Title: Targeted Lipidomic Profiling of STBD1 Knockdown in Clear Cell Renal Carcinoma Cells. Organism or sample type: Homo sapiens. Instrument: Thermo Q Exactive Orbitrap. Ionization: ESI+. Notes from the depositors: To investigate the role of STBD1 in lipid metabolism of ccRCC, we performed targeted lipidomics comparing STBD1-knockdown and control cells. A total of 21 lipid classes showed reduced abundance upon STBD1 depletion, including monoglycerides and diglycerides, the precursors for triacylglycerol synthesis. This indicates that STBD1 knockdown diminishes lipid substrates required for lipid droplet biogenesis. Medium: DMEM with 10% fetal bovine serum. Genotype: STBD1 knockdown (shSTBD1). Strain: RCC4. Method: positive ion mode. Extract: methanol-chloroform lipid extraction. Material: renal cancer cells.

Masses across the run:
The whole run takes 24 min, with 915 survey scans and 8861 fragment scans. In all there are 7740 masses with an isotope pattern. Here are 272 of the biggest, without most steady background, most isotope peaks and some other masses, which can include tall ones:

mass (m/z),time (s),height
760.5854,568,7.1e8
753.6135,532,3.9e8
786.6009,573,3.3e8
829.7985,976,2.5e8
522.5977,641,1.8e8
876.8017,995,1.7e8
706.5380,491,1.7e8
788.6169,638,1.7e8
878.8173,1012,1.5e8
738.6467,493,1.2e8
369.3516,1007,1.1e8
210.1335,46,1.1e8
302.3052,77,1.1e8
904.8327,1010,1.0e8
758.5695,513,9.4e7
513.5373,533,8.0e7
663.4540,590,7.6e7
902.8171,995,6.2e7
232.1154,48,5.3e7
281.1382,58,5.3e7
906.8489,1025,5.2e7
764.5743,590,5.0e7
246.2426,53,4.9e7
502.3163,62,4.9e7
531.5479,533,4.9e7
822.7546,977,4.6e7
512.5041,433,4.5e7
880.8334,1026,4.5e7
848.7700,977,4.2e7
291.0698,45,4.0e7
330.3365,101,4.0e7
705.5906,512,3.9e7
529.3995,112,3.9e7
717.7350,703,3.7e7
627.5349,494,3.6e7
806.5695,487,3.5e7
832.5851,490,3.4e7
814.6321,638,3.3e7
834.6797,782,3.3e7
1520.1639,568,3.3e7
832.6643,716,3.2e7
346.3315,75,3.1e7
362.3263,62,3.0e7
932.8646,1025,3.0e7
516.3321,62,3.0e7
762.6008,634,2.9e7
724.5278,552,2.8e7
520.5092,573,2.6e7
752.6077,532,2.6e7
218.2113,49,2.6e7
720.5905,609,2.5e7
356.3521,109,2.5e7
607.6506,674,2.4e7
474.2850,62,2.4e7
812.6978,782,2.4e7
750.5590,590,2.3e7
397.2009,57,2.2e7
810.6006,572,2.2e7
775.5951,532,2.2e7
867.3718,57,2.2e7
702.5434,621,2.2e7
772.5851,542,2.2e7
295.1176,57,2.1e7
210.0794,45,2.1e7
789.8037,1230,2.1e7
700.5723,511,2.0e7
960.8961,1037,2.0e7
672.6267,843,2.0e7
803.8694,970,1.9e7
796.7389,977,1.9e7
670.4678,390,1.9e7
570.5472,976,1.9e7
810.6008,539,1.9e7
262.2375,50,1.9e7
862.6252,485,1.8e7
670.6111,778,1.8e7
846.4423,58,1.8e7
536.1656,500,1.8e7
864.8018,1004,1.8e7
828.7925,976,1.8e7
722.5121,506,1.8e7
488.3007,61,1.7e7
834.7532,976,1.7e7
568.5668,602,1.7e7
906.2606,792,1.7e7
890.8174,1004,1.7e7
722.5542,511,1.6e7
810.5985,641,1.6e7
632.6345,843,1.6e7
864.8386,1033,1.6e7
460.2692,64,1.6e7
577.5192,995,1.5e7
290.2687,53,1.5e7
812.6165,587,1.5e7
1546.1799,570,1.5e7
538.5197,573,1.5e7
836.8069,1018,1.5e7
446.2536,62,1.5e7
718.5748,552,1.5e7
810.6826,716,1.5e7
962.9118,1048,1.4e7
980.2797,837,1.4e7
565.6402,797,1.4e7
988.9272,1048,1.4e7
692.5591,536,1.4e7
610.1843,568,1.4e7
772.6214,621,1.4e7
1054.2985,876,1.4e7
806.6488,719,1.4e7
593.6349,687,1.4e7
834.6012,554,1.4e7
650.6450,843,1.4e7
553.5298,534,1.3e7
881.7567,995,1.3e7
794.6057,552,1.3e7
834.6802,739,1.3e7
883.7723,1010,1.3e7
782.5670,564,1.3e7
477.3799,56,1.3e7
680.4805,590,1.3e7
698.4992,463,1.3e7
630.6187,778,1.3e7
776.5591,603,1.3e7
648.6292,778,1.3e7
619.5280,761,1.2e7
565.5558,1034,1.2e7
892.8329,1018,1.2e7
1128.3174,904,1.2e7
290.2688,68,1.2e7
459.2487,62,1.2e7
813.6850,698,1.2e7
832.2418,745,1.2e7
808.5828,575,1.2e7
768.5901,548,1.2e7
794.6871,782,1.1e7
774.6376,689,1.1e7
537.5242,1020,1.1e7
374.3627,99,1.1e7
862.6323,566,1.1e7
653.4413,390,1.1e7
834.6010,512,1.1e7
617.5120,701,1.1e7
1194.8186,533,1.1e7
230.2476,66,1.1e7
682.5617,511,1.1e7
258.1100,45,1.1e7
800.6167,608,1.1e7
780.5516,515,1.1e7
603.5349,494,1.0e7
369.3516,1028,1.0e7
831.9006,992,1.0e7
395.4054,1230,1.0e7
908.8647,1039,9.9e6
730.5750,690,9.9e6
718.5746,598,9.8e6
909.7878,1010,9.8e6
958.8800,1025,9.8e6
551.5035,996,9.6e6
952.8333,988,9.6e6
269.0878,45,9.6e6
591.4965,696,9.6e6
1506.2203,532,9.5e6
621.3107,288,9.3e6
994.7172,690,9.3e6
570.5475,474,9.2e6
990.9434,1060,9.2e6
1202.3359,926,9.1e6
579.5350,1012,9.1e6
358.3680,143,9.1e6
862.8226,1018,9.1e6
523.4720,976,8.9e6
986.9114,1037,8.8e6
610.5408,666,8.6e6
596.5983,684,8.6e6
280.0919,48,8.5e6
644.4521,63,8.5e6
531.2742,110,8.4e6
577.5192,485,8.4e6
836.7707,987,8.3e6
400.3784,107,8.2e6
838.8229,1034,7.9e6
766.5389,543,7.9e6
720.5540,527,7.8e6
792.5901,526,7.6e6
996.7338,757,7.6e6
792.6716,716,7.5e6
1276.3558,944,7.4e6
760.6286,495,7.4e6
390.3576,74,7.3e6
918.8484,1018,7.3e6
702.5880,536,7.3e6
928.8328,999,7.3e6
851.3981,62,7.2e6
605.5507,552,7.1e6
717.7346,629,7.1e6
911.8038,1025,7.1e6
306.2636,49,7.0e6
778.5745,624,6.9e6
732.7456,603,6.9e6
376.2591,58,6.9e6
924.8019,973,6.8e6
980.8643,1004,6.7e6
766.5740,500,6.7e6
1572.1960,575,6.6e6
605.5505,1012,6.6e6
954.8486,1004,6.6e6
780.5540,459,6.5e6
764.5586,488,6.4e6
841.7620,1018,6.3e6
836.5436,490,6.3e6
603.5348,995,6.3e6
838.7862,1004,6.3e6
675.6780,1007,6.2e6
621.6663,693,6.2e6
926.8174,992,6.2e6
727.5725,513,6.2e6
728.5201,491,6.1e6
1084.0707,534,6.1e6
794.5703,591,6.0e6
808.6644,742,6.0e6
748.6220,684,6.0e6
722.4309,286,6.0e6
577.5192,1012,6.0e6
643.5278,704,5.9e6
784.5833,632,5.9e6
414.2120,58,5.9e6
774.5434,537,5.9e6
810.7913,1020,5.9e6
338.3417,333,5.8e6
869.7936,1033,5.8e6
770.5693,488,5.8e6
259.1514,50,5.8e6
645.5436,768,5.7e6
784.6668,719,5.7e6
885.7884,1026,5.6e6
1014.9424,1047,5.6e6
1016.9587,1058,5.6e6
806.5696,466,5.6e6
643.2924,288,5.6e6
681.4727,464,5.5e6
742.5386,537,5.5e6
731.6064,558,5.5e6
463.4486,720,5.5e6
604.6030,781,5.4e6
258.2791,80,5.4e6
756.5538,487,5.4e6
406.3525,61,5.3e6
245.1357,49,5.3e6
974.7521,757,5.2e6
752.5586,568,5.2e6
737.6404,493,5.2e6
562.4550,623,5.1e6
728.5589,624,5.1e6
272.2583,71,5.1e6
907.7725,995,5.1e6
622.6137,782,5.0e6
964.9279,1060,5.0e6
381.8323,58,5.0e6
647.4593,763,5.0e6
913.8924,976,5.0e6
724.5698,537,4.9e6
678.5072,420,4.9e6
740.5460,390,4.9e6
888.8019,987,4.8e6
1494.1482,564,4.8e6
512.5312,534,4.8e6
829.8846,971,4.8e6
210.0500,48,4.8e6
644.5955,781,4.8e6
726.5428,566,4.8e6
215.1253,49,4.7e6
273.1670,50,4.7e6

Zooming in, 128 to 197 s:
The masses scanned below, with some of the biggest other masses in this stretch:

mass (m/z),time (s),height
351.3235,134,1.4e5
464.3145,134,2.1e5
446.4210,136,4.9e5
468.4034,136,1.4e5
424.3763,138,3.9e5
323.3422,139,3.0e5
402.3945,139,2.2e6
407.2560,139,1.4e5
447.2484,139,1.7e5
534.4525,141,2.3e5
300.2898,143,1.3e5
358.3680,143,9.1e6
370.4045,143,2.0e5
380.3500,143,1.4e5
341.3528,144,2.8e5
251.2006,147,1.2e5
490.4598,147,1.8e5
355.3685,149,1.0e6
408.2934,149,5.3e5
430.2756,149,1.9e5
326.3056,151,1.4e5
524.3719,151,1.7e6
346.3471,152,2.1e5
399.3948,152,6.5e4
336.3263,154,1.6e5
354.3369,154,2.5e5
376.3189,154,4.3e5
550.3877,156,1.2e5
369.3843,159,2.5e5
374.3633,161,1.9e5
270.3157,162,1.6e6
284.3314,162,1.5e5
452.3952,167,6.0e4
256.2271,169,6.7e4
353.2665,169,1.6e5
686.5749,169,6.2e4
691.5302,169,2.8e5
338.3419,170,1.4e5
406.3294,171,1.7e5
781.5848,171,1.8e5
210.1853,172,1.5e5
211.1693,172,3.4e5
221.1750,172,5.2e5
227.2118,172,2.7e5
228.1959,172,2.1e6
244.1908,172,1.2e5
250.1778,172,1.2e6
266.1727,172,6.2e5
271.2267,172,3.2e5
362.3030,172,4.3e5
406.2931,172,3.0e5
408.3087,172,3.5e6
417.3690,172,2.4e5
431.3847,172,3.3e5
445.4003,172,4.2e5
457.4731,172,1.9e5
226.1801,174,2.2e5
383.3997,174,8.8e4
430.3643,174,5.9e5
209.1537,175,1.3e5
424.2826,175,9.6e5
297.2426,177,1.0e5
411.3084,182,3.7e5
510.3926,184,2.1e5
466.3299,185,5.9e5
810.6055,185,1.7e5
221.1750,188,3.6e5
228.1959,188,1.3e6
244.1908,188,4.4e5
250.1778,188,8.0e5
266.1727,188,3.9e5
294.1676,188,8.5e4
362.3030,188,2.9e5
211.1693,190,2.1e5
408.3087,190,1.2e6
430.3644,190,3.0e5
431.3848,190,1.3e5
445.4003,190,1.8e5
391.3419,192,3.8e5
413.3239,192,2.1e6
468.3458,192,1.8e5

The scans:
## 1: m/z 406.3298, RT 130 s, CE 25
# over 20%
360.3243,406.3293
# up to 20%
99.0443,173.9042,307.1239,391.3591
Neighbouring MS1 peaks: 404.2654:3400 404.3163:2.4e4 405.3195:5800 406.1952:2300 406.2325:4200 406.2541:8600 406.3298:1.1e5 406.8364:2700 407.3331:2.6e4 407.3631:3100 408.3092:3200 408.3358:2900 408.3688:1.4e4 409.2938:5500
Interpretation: Best ion formula, uncertain: C23H45NNaO3+.
Annotated peaks: 406.3293 = C23H45NNaO3+ precursor | 360.3243 = C22H43NNaO+ | 99.0443 = C5H7O2+
Structure candidates for C23H45NO3 [M+Na]+, most likely first: Serinolamide A, CCCCCCCCCCCCCC=CCCC(=O)N(C)C(CO)COC 0.26 | other 0.74

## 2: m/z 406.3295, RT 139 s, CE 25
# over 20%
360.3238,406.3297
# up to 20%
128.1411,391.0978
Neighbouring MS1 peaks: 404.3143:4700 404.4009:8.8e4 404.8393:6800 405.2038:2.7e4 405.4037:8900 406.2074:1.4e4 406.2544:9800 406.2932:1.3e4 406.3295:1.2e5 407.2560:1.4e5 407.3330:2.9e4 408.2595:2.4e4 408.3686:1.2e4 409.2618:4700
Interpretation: The ion is C23H45NNaO3+.

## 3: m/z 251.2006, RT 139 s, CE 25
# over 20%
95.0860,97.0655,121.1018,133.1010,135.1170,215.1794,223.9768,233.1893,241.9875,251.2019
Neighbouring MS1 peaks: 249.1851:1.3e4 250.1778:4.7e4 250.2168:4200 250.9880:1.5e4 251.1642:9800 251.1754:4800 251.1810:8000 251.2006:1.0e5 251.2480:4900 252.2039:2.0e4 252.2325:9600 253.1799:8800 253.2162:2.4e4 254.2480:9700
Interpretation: The ion is C16H27O2+.
Annotated peaks: 251.2019 = C16H27O2+ precursor | 135.1170 = C10H15+ | 133.1010 = C10H13+ | 121.1018 = C9H13+ | 97.0655 = C6H9O+ | 95.0860 = C7H11+

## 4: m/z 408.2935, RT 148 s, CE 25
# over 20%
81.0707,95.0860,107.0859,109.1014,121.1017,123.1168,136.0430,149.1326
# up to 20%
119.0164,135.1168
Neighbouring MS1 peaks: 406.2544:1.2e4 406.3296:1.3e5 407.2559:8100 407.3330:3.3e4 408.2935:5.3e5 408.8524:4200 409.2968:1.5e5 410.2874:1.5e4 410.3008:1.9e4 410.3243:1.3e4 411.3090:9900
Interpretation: Likely formula C24H41NO2S ([M+H]+, ion C24H42NO2S+). Likely class: Prenol lipids.
Annotated peaks: 149.1326 = C11H17+ | 136.0430 = C4H10NO2S+ | 135.1168 = C10H15+ | 123.1168 = C9H15+ | 121.1017 = C9H13+ | 119.0164 = C4H7O2S+ | 109.1014 = C8H13+ | 107.0859 = C8H11+ | 95.0860 = C7H11+ | 81.0707 = C6H9+
Structure candidates for C24H41NO2S [M+H]+, most likely first: COC(=O)C(N)CSCC=C(C)CCC=C(C)CCC=C(C)CCC=C(C)C 0.37 | COC(=O)C(CS)NCC=C(C)CCC=C(C)CCC=C(C)CCC=C(C)C 0.04 | COC(=O)C(N)CSC(C=C(C)CCC=C(C)C)CC=C(C)CCC=C(C)C 0.03 | other 0.56

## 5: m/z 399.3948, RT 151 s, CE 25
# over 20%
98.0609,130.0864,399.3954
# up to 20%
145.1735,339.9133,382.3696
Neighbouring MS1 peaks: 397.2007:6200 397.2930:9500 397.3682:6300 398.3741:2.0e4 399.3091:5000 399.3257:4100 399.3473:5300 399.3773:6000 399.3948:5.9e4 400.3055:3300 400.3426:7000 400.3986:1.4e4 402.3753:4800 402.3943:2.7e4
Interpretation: The ion is C24H51N2O2+.
Annotated peaks: 399.3954 = C24H51N2O2+ precursor | 382.3696 = C24H48NO2+ | 130.0864 = C6H12NO2+ | 98.0609 = C5H8NO+

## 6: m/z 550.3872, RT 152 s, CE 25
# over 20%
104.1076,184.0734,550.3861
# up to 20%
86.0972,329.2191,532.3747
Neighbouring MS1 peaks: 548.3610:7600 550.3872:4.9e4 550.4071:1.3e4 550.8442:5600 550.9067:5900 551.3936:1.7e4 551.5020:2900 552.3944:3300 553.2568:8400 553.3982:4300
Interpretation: Level 3: LPC 20:1 | C28H56NO7P | [M+H]+.
Annotated peaks: 550.3861 = C28H57NO7P+ precursor | 184.0734 = C5H15NO4P+ | 104.1076 = C5H14NO+ | 86.0972 = C5H12N+

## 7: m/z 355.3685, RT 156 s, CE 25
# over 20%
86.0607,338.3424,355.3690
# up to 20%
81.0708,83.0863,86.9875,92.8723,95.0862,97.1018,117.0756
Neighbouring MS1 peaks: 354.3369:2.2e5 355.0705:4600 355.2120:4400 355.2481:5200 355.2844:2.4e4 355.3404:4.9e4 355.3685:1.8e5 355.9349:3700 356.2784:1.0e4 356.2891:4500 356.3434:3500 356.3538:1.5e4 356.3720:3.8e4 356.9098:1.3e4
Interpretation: Likely formula C22H46N2O ([M+H]+, ion C22H47N2O+).
Annotated peaks: 355.3690 = C22H47N2O+ precursor | 338.3424 = C22H44NO+ | 97.1018 = C7H13+ | 95.0862 = C7H11+ | 86.0607 = C4H8NO+ | 83.0863 = C6H11+ | 81.0708 = C6H9+
Structure candidates for C22H46N2O [M+H]+, most likely first: CCCCCCCCCCCCCCCCCCNCCCC(N)=O (in silico) 0.19 | 4-amino-N-octadecylbutanamide, CCCCCCCCCCCCCCCCCCNC(=O)CCCN 0.13 | other 0.68

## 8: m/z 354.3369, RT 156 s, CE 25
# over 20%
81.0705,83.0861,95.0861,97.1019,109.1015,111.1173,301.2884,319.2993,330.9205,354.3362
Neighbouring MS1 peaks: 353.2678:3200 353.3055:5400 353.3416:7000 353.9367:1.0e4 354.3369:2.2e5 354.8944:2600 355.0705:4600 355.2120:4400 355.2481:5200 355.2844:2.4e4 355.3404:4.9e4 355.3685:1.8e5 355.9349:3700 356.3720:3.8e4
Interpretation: The ion is C22H44NO2+.
Annotated peaks: 354.3362 = C22H44NO2+ precursor | 111.1173 = C8H15+ | 109.1015 = C8H13+ | 97.1019 = C7H13+ | 95.0861 = C7H11+ | 83.0861 = C6H11+ | 81.0705 = C6H9+
Structure candidates for C22H40O2 [M+NH4]+, most likely first: [(E)-nonadec-8-enyl] prop-2-enoate, C=CC(=O)OCCCCCCCC=CCCCCCCCCCC 0.13 | other 0.87

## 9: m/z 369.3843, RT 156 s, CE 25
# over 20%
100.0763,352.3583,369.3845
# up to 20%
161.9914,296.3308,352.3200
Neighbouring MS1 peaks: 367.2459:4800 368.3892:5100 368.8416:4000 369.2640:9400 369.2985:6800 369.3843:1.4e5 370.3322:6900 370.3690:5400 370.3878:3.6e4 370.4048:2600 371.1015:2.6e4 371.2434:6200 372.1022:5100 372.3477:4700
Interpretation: The ion is C23H49N2O+.
Annotated peaks: 369.3845 = C23H49N2O+ precursor | 352.3583 = C23H46NO+ | 100.0763 = C5H10NO+

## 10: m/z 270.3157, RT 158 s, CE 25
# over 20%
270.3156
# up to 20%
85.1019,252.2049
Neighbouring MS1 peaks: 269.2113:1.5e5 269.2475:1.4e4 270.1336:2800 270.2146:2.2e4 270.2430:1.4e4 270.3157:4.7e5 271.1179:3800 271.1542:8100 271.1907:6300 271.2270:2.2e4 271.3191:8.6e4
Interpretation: The ion is C18H40N+.
Annotated peaks: 270.3156 = C18H40N+ precursor | 85.1019 = C6H13+
Structure candidates for C18H39N [M+H]+, most likely first: Octadecylamine, CCCCCCCCCCCCCCCCCCN 0.14 | N,N-dimethylhexadecan-1-amine, CCCCCCCCCCCCCCCCN(C)C 0.08 | other 0.78

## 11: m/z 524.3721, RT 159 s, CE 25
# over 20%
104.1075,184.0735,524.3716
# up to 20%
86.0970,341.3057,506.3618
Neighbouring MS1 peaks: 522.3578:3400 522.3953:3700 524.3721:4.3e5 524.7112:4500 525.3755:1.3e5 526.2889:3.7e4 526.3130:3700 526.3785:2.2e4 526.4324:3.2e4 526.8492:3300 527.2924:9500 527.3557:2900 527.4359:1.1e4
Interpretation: lysophosphatidylcholine; LPC 18:0; C26H54NO7P; [M+H]+.
Annotated peaks: 524.3716 = C26H55NO7P+ precursor | 506.3618 = C26H53NO6P+ | 184.0735 = C5H15NO4P+ | 104.1075 = C5H14NO+ | 86.0970 = C5H12N+

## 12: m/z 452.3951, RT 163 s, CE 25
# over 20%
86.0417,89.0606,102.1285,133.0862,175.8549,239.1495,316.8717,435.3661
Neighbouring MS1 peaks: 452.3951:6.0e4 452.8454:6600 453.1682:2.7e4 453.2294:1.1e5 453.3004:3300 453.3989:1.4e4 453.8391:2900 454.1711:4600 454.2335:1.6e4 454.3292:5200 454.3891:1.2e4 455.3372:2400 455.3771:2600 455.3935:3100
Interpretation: The ion is C24H54NO6+.
Annotated peaks: 239.1495 = C10H23O6+

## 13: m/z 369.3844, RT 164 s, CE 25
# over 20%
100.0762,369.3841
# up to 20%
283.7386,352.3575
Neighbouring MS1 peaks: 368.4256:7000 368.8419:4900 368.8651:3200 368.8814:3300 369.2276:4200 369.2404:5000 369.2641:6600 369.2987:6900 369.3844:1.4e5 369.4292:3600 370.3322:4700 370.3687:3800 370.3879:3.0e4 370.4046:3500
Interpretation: The ion is C23H49N2O+.
Annotated peaks: 369.3841 = C23H49N2O+ precursor | 100.0762 = C5H10NO+

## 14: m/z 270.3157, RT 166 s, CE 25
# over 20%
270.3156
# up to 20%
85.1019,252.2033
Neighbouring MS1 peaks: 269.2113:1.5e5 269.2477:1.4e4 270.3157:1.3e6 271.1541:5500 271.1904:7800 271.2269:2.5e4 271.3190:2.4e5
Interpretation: The ion is C18H40N+.
Annotated peaks: 270.3156 = C18H40N+ precursor | 85.1019 = C6H13+
Structure candidates for C18H39N [M+H]+, most likely first: Octadecylamine, CCCCCCCCCCCCCCCCCCN 0.14 | N,N-dimethylhexadecan-1-amine, CCCCCCCCCCCCCCCCN(C)C 0.08 | other 0.78

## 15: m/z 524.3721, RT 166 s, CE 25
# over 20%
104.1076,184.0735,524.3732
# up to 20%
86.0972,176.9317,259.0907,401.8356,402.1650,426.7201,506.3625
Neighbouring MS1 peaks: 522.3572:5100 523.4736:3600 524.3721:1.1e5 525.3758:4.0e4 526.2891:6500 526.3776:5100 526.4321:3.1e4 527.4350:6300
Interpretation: Level 3: LPC 18:0 | C26H54NO7P | [M+H]+.
Annotated peaks: 524.3732 = C26H55NO7P+ precursor | 506.3625 = C26H53NO6P+ | 184.0735 = C5H15NO4P+ | 104.1076 = C5H14NO+ | 86.0972 = C5H12N+

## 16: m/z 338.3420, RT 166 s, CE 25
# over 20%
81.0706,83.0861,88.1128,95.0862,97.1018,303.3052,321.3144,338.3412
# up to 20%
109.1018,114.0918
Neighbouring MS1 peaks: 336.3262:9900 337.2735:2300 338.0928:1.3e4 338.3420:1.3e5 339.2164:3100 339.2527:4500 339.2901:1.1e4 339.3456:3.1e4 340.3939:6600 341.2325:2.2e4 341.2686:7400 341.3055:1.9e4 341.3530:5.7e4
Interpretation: Level 3: C22H43NO | [M+H]+ | NCCCCCCCCCCCCCCCC(=O)C1CCCCC1 or isomer Branching and double-bond position are not determined by this spectrum.
Annotated peaks: 338.3412 = C22H44NO+ precursor | 303.3052 = C22H39+ | 114.0918 = C6H12NO+ | 109.1018 = C8H13+ | 97.1018 = C7H13+ | 95.0862 = C7H11+ | 83.0861 = C6H11+ | 81.0706 = C6H9+

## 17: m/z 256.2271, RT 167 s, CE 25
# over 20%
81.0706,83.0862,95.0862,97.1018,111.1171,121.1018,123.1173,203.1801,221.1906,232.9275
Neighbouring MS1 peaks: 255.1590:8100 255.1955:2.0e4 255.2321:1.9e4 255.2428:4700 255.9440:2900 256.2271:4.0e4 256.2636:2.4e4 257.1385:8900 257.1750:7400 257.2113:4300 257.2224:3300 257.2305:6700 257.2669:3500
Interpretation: The ion is C15H30NO2+.
Annotated peaks: 221.1906 = C15H25O+ | 203.1801 = C15H23+ | 123.1173 = C9H15+ | 121.1018 = C9H13+ | 111.1171 = C8H15+ | 97.1018 = C7H13+ | 95.0862 = C7H11+ | 83.0862 = C6H11+ | 81.0706 = C6H9+

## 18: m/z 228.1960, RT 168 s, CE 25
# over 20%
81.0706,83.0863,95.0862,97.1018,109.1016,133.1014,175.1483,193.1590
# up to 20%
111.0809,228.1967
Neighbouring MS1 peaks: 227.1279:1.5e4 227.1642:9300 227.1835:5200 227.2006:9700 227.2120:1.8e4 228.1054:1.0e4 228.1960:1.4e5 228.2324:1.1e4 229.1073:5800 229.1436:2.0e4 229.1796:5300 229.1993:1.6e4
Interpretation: The ion is C13H26NO2+.
Annotated peaks: 228.1967 = C13H26NO2+ precursor | 193.1590 = C13H21O+ | 175.1483 = C13H19+ | 133.1014 = C10H13+ | 111.0809 = C7H11O+ | 109.1016 = C8H13+ | 97.1018 = C7H13+ | 95.0862 = C7H11+ | 83.0863 = C6H11+ | 81.0706 = C6H9+

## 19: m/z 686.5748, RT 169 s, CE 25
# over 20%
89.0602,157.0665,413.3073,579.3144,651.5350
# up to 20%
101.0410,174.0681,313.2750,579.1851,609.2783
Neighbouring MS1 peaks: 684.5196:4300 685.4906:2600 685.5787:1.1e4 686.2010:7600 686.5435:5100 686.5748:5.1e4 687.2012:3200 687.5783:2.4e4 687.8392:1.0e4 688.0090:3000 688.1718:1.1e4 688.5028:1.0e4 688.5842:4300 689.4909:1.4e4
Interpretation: Fragments are those of a diacylglycerol. Mass fits DG 16:0_24:6, C43H72O5, as [M+NH4]+.
Annotated peaks: 413.3073 = C27H41O3+ | 313.2750 = C19H37O3+ | 174.0681 = C11H10O2+• | 157.0665 = C11H9O+

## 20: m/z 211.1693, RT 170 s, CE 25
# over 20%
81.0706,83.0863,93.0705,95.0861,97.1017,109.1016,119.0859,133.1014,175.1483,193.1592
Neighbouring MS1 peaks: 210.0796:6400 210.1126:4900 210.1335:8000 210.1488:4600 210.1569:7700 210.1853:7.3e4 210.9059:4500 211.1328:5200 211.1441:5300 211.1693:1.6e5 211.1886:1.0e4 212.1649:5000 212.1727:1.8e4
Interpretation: Appears at about the same time as scan 18, and the two masses fit one molecule, C13H25NO2, as [M+H]+ there and [M+H-NH3]+ here. So this ion is probably C13H23O2+.
Annotated peaks: 193.1592 = C13H21O+ | 175.1483 = C13H19+ | 133.1014 = C10H13+ | 109.1016 = C8H13+ | 97.1017 = C7H13+ | 95.0861 = C7H11+ | 93.0705 = C7H9+ | 83.0863 = C6H11+ | 81.0706 = C6H9+

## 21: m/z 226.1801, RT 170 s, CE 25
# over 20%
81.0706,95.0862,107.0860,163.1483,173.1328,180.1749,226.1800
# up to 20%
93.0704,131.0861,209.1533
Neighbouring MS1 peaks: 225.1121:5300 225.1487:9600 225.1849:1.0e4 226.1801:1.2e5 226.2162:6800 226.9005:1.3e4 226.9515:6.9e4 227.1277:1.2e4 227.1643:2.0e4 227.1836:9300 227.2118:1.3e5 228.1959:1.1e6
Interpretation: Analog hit: Brassylic acid | O=C(O)CCCCCCCCCCCC(=O)O | [M+H-H2O]+ | delta -0.9840 | +HN -O. That gives C13H24NO2+. The scaffold is a hypothesis.
Annotated peaks: 226.1800 = C13H24NO2+ precursor | 180.1749 = C12H22N+ | 173.1328 = C13H17+ | 163.1483 = C12H19+ | 131.0861 = C10H11+ | 107.0860 = C8H11+ | 95.0862 = C7H11+ | 93.0704 = C7H9+ | 81.0706 = C6H9+

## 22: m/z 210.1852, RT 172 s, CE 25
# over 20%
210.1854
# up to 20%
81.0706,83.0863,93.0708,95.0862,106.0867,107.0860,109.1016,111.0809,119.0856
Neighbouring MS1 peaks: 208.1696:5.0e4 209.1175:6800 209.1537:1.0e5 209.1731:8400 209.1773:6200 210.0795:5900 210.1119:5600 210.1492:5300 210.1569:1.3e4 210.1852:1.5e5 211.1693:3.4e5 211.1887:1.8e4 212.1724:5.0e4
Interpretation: Elutes with scan 18, and the two masses fit one molecule, C13H25NO2, as [M+H]+ there and [M+H-H2O]+ here. The ion is then C13H24NO+.
Annotated peaks: 210.1854 = C13H24NO+ precursor | 111.0809 = C7H11O+ | 109.1016 = C8H13+ | 107.0860 = C8H11+ | 95.0862 = C7H11+ | 93.0708 = C7H9+ | 83.0863 = C6H11+ | 81.0706 = C6H9+

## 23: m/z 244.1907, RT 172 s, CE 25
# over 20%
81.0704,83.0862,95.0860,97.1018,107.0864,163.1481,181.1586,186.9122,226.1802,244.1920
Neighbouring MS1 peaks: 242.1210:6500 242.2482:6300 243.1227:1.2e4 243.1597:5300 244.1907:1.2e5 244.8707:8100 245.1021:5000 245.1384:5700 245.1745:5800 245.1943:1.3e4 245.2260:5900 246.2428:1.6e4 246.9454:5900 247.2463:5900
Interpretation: The ion is C13H26NO3+.
Annotated peaks: 244.1920 = C13H26NO3+ precursor | 181.1586 = C12H21O+ | 163.1481 = C12H19+ | 107.0864 = C8H11+ | 97.1018 = C7H13+ | 95.0860 = C7H11+ | 83.0862 = C6H11+ | 81.0704 = C6H9+

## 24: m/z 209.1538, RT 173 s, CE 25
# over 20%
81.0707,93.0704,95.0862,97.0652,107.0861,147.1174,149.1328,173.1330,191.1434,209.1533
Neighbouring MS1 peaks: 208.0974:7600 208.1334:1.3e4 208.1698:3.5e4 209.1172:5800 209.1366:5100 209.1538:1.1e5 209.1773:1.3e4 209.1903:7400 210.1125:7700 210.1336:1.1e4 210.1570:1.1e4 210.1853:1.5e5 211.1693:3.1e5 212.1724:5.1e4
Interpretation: The ion is C13H21O2+.
Annotated peaks: 209.1533 = C13H21O2+ precursor | 191.1434 = C13H19O+ | 173.1330 = C13H17+ | 149.1328 = C11H17+ | 147.1174 = C11H15+ | 107.0861 = C8H11+ | 97.0652 = C6H9O+ | 95.0862 = C7H11+ | 93.0704 = C7H9+ | 81.0707 = C6H9+

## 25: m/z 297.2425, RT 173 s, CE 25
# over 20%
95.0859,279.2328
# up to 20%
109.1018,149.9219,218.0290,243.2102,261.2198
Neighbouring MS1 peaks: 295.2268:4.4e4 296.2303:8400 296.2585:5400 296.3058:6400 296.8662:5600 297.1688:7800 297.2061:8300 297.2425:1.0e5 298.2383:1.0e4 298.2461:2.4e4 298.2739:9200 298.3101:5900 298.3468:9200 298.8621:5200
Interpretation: The ion is C18H33O3+.
Annotated peaks: 279.2328 = C18H31O2+ | 109.1018 = C8H13+ | 95.0859 = C7H11+

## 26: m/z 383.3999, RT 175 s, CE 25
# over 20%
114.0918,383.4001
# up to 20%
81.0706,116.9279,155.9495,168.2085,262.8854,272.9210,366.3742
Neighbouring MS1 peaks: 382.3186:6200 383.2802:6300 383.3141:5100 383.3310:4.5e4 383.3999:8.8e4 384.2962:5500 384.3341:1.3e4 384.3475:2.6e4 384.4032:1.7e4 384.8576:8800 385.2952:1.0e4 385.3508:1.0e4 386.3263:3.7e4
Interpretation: The ion is C24H51N2O+.
Annotated peaks: 383.4001 = C24H51N2O+ precursor | 366.3742 = C24H48NO+ | 114.0918 = C6H12NO+ | 81.0706 = C6H9+

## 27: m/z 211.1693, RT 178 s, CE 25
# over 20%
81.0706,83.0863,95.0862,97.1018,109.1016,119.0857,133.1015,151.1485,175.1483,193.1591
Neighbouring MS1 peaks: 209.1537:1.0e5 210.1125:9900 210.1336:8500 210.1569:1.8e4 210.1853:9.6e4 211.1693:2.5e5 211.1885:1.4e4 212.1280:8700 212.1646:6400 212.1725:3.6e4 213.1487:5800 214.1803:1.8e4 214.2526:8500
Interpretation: Appears at about the same time as scan 18, and the two masses fit one molecule, C13H25NO2, as [M+H]+ there and [M+H-NH3]+ here. That would make the ion C13H23O2+.
Annotated peaks: 193.1591 = C13H21O+ | 175.1483 = C13H19+ | 151.1485 = C11H19+ | 133.1015 = C10H13+ | 109.1016 = C8H13+ | 97.1018 = C7H13+ | 95.0862 = C7H11+ | 83.0863 = C6H11+ | 81.0706 = C6H9+

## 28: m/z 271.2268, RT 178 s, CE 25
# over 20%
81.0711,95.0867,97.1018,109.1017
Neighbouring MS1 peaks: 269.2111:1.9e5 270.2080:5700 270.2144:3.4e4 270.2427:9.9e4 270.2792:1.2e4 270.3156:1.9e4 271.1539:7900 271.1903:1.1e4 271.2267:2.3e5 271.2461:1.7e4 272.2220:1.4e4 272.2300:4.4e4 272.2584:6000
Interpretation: The ion is C16H31O3+.
Annotated peaks: 109.1017 = C8H13+ | 97.1018 = C7H13+ | 95.0867 = C7H11+ | 81.0711 = C6H9+
Structure candidates for C16H30O3 [M+H]+, most likely first: 6-[(1S)-1-hydroxyundecyl]oxan-2-one, CCCCCCCCCCC(O)C1CCCC(=O)O1 0.17 | 2-methoxy-13-methyltetradec-6-enoic acid, COC(CCCC=CCCCCCC(C)C)C(=O)O 0.06 | 2-methoxypentadec-6-enoic acid, CCCCCCCCC=CCCCC(OC)C(=O)O 0.05 | other 0.72

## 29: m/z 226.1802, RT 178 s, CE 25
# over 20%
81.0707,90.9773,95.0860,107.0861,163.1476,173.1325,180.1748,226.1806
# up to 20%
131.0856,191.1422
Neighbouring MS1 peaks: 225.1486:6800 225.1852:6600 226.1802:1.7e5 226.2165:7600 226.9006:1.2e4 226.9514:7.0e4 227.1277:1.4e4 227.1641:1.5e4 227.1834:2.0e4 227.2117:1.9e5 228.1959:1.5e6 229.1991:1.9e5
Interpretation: Appears at about the same time as scan 23, and together they fit one molecule, C13H25NO3, as [M+H]+ there and [M+H-H2O]+ here. So this ion is probably C13H24NO2+.
Annotated peaks: 226.1806 = C13H24NO2+ precursor | 180.1748 = C12H22N+ | 173.1325 = C13H17+ | 131.0856 = C10H11+ | 107.0861 = C8H11+ | 95.0860 = C7H11+ | 81.0707 = C6H9+

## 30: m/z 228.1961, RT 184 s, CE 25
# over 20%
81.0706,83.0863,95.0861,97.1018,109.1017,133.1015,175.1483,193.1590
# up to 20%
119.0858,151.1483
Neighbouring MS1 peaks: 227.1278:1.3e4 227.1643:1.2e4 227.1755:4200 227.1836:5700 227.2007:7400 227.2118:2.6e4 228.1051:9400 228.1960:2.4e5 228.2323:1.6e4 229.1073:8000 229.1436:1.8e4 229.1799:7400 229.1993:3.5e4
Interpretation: The ion is C13H26NO2+.
Annotated peaks: 193.1590 = C13H21O+ | 175.1483 = C13H19+ | 151.1483 = C11H19+ | 133.1015 = C10H13+ | 119.0858 = C9H11+ | 109.1017 = C8H13+ | 97.1018 = C7H13+ | 95.0861 = C7H11+ | 83.0863 = C6H11+ | 81.0706 = C6H9+

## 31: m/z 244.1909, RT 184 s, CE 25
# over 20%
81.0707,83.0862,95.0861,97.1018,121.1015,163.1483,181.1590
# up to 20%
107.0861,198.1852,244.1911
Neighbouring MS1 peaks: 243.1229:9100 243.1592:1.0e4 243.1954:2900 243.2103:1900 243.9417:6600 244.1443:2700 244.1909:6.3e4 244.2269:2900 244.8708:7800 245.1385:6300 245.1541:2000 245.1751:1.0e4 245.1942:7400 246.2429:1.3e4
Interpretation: The ion is C13H26NO3+.
Annotated peaks: 244.1911 = C13H26NO3+ precursor | 181.1590 = C12H21O+ | 163.1483 = C12H19+ | 121.1015 = C9H13+ | 107.0861 = C8H11+ | 97.1018 = C7H13+ | 95.0861 = C7H11+ | 83.0862 = C6H11+ | 81.0707 = C6H9+

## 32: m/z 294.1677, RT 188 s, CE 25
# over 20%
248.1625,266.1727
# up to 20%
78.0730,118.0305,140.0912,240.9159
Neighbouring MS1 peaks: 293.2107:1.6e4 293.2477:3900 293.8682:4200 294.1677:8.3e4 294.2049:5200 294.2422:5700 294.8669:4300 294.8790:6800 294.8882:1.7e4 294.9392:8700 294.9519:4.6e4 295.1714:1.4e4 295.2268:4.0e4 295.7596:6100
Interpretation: The ion is C14H25NNaO4+. This ion alone may not settle the call.
Annotated peaks: 248.1625 = C13H23NNaO2+

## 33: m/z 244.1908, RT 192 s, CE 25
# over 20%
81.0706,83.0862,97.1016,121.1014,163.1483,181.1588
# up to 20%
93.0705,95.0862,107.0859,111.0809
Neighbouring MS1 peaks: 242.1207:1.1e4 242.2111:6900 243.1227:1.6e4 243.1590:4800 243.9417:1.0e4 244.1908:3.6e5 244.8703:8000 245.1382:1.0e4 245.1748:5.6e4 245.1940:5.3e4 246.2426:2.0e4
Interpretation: The ion is C13H26NO3+.
Annotated peaks: 181.1588 = C12H21O+ | 163.1483 = C12H19+ | 121.1014 = C9H13+ | 111.0809 = C7H11O+ | 107.0859 = C8H11+ | 97.1016 = C7H13+ | 95.0862 = C7H11+ | 93.0705 = C7H9+ | 83.0862 = C6H11+ | 81.0706 = C6H9+

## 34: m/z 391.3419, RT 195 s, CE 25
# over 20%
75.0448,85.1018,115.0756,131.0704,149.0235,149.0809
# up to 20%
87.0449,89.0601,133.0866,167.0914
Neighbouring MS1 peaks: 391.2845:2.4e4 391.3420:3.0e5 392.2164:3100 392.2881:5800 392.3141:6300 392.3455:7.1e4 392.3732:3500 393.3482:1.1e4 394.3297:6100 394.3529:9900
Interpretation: Likely formula C22H46O5 ([M+H]+, ion C22H47O5+).
Annotated peaks: 167.0914 = C6H15O5+ | 149.0809 = C6H13O4+ | 131.0704 = C6H11O3+ | 115.0756 = C6H11O2+ | 87.0449 = C4H7O2+ | 85.1018 = C6H13+ | 75.0448 = C3H7O2+
Structure candidates for C22H46O5 [M+H]+, most likely first: CC(C)CCCC(C)CCCC(C)CCCOCC(O)COCC(O)CO 0.24 | 3-(3-hexadecoxy-2-hydroxypropoxy)propane-1,2-diol, CCCCCCCCCCCCCCCCOCC(O)COCC(O)CO 0.21 | 3-(2-hexadecoxy-3-hydroxypropoxy)propane-1,2-diol, CCCCCCCCCCCCCCCCOC(CO)COCC(O)CO 0.04 | other 0.51

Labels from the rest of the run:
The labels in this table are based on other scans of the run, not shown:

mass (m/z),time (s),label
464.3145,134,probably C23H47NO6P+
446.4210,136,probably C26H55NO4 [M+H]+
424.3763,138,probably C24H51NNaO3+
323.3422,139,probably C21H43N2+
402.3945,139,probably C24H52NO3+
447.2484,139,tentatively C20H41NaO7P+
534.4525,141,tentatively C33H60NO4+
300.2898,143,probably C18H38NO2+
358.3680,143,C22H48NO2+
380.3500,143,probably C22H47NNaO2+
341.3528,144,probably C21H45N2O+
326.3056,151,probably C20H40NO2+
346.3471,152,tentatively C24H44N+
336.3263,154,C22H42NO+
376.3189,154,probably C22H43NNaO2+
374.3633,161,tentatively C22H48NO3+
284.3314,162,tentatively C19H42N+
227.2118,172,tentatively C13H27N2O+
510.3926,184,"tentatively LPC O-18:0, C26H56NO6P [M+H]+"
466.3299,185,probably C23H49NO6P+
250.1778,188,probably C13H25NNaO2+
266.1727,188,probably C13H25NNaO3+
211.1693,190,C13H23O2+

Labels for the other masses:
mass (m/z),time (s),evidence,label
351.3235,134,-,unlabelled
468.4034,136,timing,probably [M+Na]+ of the molecule that gives 446.4210 (C26H55NO4)
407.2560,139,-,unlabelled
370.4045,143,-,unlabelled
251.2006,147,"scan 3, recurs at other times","C16H27O2+ (perhaps background, or a peak's tail)"
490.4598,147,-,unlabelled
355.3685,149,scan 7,probably C22H46N2O [M+H]+
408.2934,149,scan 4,probably C24H41NO2S [M+H]+
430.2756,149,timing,probably [M+Na]+ of the molecule that gives 408.2934 (C24H41NO2S)
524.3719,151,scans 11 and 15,"LPC 18:0, C26H54NO7P [M+H]+"
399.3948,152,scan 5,C24H51N2O2+
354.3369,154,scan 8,C22H44NO2+
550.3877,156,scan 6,"LPC 20:1, C28H56NO7P [M+H]+"
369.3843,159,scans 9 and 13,C23H49N2O+
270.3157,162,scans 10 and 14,C18H40N+
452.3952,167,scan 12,C24H54NO6+
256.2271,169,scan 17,C15H30NO2+
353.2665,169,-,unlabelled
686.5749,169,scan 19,"DG 16:0_24:6, C43H72O5 [M+NH4]+"
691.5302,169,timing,probably [M+Na]+ of the molecule that gives 686.5749 (DG 16:0_24:6)
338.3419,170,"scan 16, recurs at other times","tentatively NCCCCCCCCCCCCCCCC(=O)C1CCCCC1 or an isomer, C22H43NO [M+H]+ (perhaps background, or a peak's tail)"
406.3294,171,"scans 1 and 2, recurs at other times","tentatively C23H45NNaO3+ (perhaps background, or a peak's tail)"
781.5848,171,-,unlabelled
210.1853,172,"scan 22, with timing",probably [M+H-H2O]+ of the molecule that gives 228.1959 (C13H25NO2)
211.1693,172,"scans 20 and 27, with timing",probably [M+H-NH3]+ of the molecule that gives 228.1959 (C13H25NO2)
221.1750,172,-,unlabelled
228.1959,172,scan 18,"C13H26NO2+, which with 250.1778, 210.1853 and 211.1693 fits [M+H]+ of C13H25NO2"
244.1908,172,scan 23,"C13H26NO3+, which with 266.1727 and 226.1801 fits [M+H]+ of C13H25NO3"
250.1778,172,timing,probably [M+Na]+ of the molecule that gives 228.1959 (C13H25NO2)
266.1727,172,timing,probably [M+Na]+ of the molecule that gives 244.1908 (C13H25NO3)
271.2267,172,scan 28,C16H31O3+
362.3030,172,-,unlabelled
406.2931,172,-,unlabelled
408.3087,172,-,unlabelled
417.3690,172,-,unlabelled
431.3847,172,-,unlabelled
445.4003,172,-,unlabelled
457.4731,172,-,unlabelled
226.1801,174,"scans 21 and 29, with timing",probably [M+H-H2O]+ of the molecule that gives 244.1908 (C13H25NO3)
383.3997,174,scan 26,C24H51N2O+
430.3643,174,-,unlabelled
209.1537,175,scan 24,C13H21O2+
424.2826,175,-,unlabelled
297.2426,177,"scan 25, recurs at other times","C18H33O3+ (perhaps background, or a peak's tail)"
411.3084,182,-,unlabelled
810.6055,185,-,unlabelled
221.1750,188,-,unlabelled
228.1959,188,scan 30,C13H26NO2+
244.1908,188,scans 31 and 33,C13H26NO3+
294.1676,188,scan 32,probably C14H25NNaO4+
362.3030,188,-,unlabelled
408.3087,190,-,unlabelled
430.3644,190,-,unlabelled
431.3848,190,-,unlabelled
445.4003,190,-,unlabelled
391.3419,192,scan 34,probably C22H46O5 [M+H]+
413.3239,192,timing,probably [M+Na]+ of the molecule that gives 391.3419 (C22H46O5)
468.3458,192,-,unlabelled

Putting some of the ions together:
- At 136 s, 2 masses probably come from one molecule, C26H55NO4: 446.4210 [M+H]+ and 468.4034 [M+Na]+.
- At 149 s, 2 masses probably come from one molecule, C24H41NO2S: 408.2934 [M+H]+ and 430.2756 [M+Na]+.
- At 169 s, 2 masses probably come from one molecule, DG 16:0_24:6 (C43H72O5): 686.5749 [M+NH4]+ and 691.5302 [M+Na]+.
- At 172 s, 4 masses probably come from one molecule, C13H25NO2: 228.1959 [M+H]+, 250.1778 [M+Na]+, 210.1853 [M+H-H2O]+ and 211.1693 [M+H-NH3]+.
- At 172 s, 3 masses probably come from one molecule, C13H25NO3: 244.1908 [M+H]+, 266.1727 [M+Na]+ and 226.1801 [M+H-H2O]+.
- At 192 s, 2 masses probably come from one molecule, C22H46O5: 391.3419 [M+H]+ and 413.3239 [M+Na]+.